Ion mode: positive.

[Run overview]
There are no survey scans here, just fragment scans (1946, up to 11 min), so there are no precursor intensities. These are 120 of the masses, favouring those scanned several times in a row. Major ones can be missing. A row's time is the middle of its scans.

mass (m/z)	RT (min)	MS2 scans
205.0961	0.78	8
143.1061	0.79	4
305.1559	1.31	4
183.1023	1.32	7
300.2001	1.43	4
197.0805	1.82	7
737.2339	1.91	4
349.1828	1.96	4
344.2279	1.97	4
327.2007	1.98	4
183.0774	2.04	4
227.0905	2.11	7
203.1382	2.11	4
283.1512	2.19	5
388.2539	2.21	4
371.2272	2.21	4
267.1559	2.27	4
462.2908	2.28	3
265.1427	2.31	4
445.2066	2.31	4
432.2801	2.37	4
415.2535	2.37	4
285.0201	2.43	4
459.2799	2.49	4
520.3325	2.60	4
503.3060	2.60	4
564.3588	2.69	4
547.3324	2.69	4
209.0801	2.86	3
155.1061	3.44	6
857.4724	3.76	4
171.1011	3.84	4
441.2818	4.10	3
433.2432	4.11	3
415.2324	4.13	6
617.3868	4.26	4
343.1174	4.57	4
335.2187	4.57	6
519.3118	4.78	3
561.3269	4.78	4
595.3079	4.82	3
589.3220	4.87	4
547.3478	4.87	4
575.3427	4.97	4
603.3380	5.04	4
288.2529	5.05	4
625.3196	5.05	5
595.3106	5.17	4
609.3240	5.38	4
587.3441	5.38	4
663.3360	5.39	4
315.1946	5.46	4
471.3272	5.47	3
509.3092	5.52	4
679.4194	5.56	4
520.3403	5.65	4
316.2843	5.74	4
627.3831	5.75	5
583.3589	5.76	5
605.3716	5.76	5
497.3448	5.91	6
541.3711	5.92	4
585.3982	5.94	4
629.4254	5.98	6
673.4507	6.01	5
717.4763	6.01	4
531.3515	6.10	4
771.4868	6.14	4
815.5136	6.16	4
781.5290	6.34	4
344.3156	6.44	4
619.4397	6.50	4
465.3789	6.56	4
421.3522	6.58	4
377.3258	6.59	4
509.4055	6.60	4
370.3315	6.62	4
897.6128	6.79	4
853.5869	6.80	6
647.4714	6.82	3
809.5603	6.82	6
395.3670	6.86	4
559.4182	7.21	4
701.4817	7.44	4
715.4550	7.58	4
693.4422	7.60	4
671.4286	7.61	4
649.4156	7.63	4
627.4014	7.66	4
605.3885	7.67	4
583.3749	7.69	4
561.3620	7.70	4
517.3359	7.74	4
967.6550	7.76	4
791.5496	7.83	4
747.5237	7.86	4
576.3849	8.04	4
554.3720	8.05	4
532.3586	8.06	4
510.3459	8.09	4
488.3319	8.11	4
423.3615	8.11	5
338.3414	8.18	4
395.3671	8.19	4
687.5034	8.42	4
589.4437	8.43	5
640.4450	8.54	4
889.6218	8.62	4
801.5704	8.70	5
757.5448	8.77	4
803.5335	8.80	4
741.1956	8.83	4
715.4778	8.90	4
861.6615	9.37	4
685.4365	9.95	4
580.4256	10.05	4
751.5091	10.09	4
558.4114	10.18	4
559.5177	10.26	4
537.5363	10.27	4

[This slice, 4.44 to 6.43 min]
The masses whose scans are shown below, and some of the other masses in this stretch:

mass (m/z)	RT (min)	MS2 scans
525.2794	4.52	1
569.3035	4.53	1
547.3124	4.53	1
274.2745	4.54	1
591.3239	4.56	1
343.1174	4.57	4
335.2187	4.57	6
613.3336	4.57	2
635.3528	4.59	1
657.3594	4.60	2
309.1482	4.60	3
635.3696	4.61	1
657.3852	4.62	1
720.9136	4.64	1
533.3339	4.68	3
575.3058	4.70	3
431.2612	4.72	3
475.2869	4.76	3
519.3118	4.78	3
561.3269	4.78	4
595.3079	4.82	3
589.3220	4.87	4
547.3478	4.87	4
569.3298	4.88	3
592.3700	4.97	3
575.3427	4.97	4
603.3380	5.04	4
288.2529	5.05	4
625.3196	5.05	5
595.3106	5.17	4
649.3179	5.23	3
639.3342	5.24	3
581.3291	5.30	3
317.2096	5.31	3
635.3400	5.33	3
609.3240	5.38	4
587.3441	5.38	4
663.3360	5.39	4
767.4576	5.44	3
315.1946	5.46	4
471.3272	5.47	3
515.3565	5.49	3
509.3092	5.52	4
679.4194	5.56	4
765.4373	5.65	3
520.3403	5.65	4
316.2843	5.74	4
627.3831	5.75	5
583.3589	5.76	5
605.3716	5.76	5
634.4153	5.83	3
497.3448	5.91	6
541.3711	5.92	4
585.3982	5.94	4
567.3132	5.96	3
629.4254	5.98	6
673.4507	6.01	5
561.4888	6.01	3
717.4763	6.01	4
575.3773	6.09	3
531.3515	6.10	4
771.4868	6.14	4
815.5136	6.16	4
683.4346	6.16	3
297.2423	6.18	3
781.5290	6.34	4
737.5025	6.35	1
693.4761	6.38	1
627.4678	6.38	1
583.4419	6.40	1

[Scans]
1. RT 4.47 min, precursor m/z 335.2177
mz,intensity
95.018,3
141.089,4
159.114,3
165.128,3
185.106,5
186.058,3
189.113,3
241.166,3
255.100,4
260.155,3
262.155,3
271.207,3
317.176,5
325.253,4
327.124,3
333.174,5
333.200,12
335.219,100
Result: Best ion formula, uncertain: C18H32NaO4+. A better scan would help confirm this.

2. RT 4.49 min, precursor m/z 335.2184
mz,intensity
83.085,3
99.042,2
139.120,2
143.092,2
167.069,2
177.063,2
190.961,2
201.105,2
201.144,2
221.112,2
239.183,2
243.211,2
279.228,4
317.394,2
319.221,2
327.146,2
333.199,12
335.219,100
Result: Best ion formula, uncertain: C18H32NaO4+.

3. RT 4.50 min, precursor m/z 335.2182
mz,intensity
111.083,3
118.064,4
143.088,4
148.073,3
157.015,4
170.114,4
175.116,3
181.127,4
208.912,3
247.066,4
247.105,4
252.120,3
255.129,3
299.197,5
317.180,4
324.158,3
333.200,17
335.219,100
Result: Best ion formula, uncertain: C18H32NaO4+. A better scan would help confirm this.

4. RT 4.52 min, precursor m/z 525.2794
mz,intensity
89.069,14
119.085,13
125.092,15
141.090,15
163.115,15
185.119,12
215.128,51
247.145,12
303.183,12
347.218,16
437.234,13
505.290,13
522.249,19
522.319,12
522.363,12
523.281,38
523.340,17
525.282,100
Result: By mass alone: 119.085 C9H11+.

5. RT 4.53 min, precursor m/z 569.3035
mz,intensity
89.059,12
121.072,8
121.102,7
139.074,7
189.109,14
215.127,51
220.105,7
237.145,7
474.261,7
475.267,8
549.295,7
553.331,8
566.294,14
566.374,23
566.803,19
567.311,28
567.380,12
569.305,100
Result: Precursor loses HF to 549.295. By mass alone: 89.059 C4H9O2+. Possible markers: 89.059 (polyethylene glycol unit).

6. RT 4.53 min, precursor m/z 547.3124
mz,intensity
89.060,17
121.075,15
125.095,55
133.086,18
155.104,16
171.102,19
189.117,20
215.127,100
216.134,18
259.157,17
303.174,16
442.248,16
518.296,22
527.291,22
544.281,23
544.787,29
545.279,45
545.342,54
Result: By mass alone: 89.060 C4H9O2+. Possible markers: 89.060 (polyethylene glycol unit).

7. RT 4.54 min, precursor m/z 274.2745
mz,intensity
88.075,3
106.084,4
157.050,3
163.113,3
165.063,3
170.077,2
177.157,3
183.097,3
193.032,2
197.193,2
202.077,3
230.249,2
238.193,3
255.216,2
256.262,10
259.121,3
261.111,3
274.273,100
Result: Best ion formula, uncertain: C16H36NO2+.

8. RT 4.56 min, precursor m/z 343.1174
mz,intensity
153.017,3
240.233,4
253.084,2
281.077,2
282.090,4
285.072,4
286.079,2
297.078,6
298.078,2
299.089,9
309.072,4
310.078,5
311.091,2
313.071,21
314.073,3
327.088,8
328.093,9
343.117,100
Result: Composition C19H19O6+; not identified further. A better scan would help confirm this.

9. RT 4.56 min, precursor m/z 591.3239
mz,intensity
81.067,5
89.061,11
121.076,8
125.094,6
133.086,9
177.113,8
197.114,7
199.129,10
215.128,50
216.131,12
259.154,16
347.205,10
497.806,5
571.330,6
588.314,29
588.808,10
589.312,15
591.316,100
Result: By mass alone: 121.076 C7H9N2+.

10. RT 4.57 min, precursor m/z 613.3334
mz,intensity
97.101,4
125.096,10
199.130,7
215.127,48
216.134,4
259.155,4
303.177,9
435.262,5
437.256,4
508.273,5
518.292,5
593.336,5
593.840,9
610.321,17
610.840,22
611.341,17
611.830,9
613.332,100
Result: By mass alone: 97.101 C7H13+.

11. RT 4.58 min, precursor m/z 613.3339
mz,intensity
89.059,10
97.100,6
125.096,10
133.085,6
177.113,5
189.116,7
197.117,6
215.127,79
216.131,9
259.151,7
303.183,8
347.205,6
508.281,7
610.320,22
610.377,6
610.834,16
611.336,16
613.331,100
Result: By mass alone: 125.096 C8H13O+, 89.059 C4H9O2+.

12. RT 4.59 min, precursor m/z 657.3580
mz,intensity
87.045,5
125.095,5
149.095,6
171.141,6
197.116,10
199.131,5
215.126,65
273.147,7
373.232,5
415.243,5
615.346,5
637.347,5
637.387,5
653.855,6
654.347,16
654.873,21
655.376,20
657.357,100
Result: Best ion formula, uncertain: C35H54NaO10+. A better scan would help confirm this. (p = 0.74).
Fragment ions:
  125.095: C8H13O+
  149.095: C10H13O+
  197.116: C11H17O3+
  199.131: C11H19O3+
  215.126: C11H19O4+
  273.147: C17H21O3+
  415.243: C23H36NaO5+
  615.346: C33H52NaO9+
  657.357: precursor

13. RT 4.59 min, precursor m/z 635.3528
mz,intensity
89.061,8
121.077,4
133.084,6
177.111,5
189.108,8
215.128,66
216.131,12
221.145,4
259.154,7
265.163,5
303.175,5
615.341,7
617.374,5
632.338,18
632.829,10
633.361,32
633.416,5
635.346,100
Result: Unknown.

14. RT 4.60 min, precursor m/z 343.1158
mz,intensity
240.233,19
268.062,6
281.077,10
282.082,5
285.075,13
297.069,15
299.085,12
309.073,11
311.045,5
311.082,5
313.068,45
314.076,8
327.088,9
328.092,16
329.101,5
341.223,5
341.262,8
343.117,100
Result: Ion C19H19O6+, likely [M+H]+ of C19H18O6; structure open.

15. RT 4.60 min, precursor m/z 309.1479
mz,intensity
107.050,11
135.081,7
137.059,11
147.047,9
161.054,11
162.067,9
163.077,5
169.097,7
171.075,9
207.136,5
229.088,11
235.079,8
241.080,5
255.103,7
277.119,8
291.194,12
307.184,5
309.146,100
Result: Best ion formula, uncertain: C20H21O3+.

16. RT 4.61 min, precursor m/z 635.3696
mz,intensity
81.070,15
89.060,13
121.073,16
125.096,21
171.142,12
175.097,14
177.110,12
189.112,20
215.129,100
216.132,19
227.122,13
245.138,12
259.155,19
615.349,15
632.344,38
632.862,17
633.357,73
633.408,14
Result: By mass alone: 125.096 C8H13O+, 89.060 C4H9O2+, 81.070 C6H9+.

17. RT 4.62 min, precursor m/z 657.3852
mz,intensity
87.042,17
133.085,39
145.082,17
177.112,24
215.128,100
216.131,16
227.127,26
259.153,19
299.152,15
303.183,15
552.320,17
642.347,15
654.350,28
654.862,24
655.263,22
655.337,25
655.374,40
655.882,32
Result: By mass alone: 133.085 C6H13O3+. Possible markers: 133.085 (polyethylene glycol unit).

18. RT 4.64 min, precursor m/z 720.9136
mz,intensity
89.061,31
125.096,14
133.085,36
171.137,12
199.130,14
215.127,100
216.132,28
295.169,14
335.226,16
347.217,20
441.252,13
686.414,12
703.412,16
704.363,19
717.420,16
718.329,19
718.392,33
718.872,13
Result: By mass alone: 171.137 C10H19O2+, 133.085 C6H13O3+, 125.096 C8H13O+. Possible markers: 133.085 (polyethylene glycol unit).

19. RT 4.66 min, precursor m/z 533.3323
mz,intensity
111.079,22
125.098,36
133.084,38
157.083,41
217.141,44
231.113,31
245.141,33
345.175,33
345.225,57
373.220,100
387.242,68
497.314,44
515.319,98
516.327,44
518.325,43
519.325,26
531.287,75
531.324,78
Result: Best ion formula, uncertain: C27H49O10+. A better scan would help confirm this.

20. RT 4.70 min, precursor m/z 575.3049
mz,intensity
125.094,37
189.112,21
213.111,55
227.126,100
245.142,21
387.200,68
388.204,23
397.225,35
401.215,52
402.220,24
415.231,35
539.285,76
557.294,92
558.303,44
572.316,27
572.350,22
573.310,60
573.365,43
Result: Best ion formula, uncertain: C28H47O12+.
Fragment ions:
  189.112: C9H17O4+
  213.111: C11H17O4+
  227.126: C12H19O4+
  387.200: C19H31O8+
  401.215: C20H33O8+
  415.231: C21H35O8+
  539.285: C28H43O10+
  557.294: C28H45O11+
  558.303: C28H46O11+•

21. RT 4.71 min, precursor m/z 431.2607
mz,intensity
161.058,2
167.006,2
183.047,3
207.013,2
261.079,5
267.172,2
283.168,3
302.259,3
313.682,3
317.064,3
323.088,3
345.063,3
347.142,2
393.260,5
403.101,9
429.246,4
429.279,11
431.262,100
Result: Best ion formula, uncertain: C20H40NaO8+. Another ion of the same compound would help confirm this.

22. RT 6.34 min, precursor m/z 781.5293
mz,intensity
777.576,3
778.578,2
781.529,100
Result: Best ion formula, uncertain: C38H78NaO14+. Another ion of the same compound would help confirm this.

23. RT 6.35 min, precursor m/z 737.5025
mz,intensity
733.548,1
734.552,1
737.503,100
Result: Best ion formula, uncertain: C36H74NaO13+. A better scan would help confirm this.

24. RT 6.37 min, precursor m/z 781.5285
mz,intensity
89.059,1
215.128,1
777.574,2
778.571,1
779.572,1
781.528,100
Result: Best ion formula, uncertain: C38H78NaO14+. Another ion of the same compound would help confirm this.

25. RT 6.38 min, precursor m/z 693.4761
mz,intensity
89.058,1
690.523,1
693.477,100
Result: Ion C34H70NaO12+, likely [M+Na]+ of C34H70O12; structure open. (p = 0.89). Class: Organooxygen compounds. Another ion of the same compound would help confirm this.
Fragment ions:
  89.058: C4H9O2+
  693.477: precursor

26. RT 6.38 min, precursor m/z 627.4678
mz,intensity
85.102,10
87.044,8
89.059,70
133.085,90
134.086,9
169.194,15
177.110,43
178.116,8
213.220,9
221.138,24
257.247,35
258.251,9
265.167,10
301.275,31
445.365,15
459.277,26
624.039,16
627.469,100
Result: By mass alone: 169.194 C12H25+, 133.085 C6H13O3+, 89.059 C4H9O2+, 87.044 C4H7O2+. Possible markers: 133.085 (polyethylene glycol unit), 89.059 (polyethylene glycol unit).

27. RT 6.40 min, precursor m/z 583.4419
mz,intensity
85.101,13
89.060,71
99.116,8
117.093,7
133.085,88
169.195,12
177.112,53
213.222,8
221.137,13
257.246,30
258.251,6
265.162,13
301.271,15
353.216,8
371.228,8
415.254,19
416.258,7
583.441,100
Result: Tentatively Polidocanol, CCCCCCCCCCCCOCCOCCOCCOCCOCCOCCOCCOCCOCCO or a related isomer (C30H62O10, [M+H]+). (p = 0.58). Class: Organooxygen compounds.
Fragment ions:
  85.101: C6H13+
  89.060: C4H9O2+
  99.116: C7H15+
  133.085: C6H13O3+
  169.195: C12H25+
  177.112: C8H17O4+
  221.137: C10H21O5+
  257.246: C16H33O2+
  301.271: C18H37O3+
  353.216: C16H33O8+
  583.441: precursor

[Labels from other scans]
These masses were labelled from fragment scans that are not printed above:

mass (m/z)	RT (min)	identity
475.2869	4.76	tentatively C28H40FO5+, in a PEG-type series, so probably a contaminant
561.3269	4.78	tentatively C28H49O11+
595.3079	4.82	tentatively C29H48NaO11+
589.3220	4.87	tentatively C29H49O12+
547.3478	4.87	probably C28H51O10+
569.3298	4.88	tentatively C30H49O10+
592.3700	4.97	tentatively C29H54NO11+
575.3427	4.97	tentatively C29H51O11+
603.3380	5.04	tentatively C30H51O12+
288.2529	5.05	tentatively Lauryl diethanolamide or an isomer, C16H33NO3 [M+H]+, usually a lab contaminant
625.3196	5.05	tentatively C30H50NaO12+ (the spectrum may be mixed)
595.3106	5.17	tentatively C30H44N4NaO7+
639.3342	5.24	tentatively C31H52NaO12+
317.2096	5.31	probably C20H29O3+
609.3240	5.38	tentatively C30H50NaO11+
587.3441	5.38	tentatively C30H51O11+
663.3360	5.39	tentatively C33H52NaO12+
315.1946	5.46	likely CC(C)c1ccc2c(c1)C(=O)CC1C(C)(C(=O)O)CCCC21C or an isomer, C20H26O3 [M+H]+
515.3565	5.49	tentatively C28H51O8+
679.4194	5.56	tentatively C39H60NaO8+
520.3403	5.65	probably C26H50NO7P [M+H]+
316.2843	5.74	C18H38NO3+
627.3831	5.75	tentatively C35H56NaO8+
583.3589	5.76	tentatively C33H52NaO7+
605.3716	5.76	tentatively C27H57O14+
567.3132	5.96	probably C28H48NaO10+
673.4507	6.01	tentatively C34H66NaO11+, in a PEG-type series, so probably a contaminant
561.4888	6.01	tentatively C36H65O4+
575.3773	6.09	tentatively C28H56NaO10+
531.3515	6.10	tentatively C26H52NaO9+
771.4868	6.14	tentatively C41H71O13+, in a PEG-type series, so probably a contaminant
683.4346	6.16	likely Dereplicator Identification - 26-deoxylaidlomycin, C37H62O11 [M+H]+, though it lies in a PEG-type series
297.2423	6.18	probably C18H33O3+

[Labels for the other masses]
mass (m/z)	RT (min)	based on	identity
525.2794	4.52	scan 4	unassigned
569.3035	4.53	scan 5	unassigned
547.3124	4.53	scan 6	unassigned
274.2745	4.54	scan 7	tentatively C16H36NO2+
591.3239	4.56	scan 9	unassigned
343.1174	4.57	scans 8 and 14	probably C19H18O6 [M+H]+
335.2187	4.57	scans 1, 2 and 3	tentatively C18H32NaO4+
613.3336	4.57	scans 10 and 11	unassigned
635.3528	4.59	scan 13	unassigned
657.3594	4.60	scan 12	tentatively C35H54NaO10+
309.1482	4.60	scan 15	tentatively C20H21O3+
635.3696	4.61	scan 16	unassigned
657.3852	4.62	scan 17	unassigned
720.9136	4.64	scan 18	unassigned
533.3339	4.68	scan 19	tentatively C27H49O10+
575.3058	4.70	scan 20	tentatively C28H47O12+
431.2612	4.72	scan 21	tentatively C20H40NaO8+, in a PEG-type series, so probably a contaminant
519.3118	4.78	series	likely a PEG-type polymer or detergent, one of a series 44.026 Da apart in neutral mass
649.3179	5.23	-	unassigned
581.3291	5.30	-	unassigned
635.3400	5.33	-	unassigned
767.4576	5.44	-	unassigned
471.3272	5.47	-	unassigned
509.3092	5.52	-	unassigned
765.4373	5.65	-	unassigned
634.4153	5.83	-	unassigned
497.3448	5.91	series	likely a PEG-type polymer or detergent, one of a series 44.026 Da apart in neutral mass
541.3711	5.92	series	likely a PEG-type polymer or detergent, one of a series 44.026 Da apart in neutral mass
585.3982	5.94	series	likely a PEG-type polymer or detergent, one of a series 44.026 Da apart in neutral mass
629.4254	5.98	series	likely a PEG-type polymer or detergent, one of a series 44.026 Da apart in neutral mass
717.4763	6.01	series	likely a PEG-type polymer or detergent, one of a series 44.026 Da apart in neutral mass
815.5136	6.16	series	likely a PEG-type polymer or detergent, one of a series 44.026 Da apart in neutral mass
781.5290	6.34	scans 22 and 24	tentatively C38H78NaO14+, in a PEG-type series, so probably a contaminant
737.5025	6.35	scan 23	tentatively C36H74NaO13+, in a PEG-type series, so probably a contaminant
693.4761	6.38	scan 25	probably C34H70O12 [M+Na]+, in a PEG-type series, so probably a contaminant
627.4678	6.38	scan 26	unassigned
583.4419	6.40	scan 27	tentatively Polidocanol or an isomer, C30H62O10 [M+H]+, usually a lab contaminant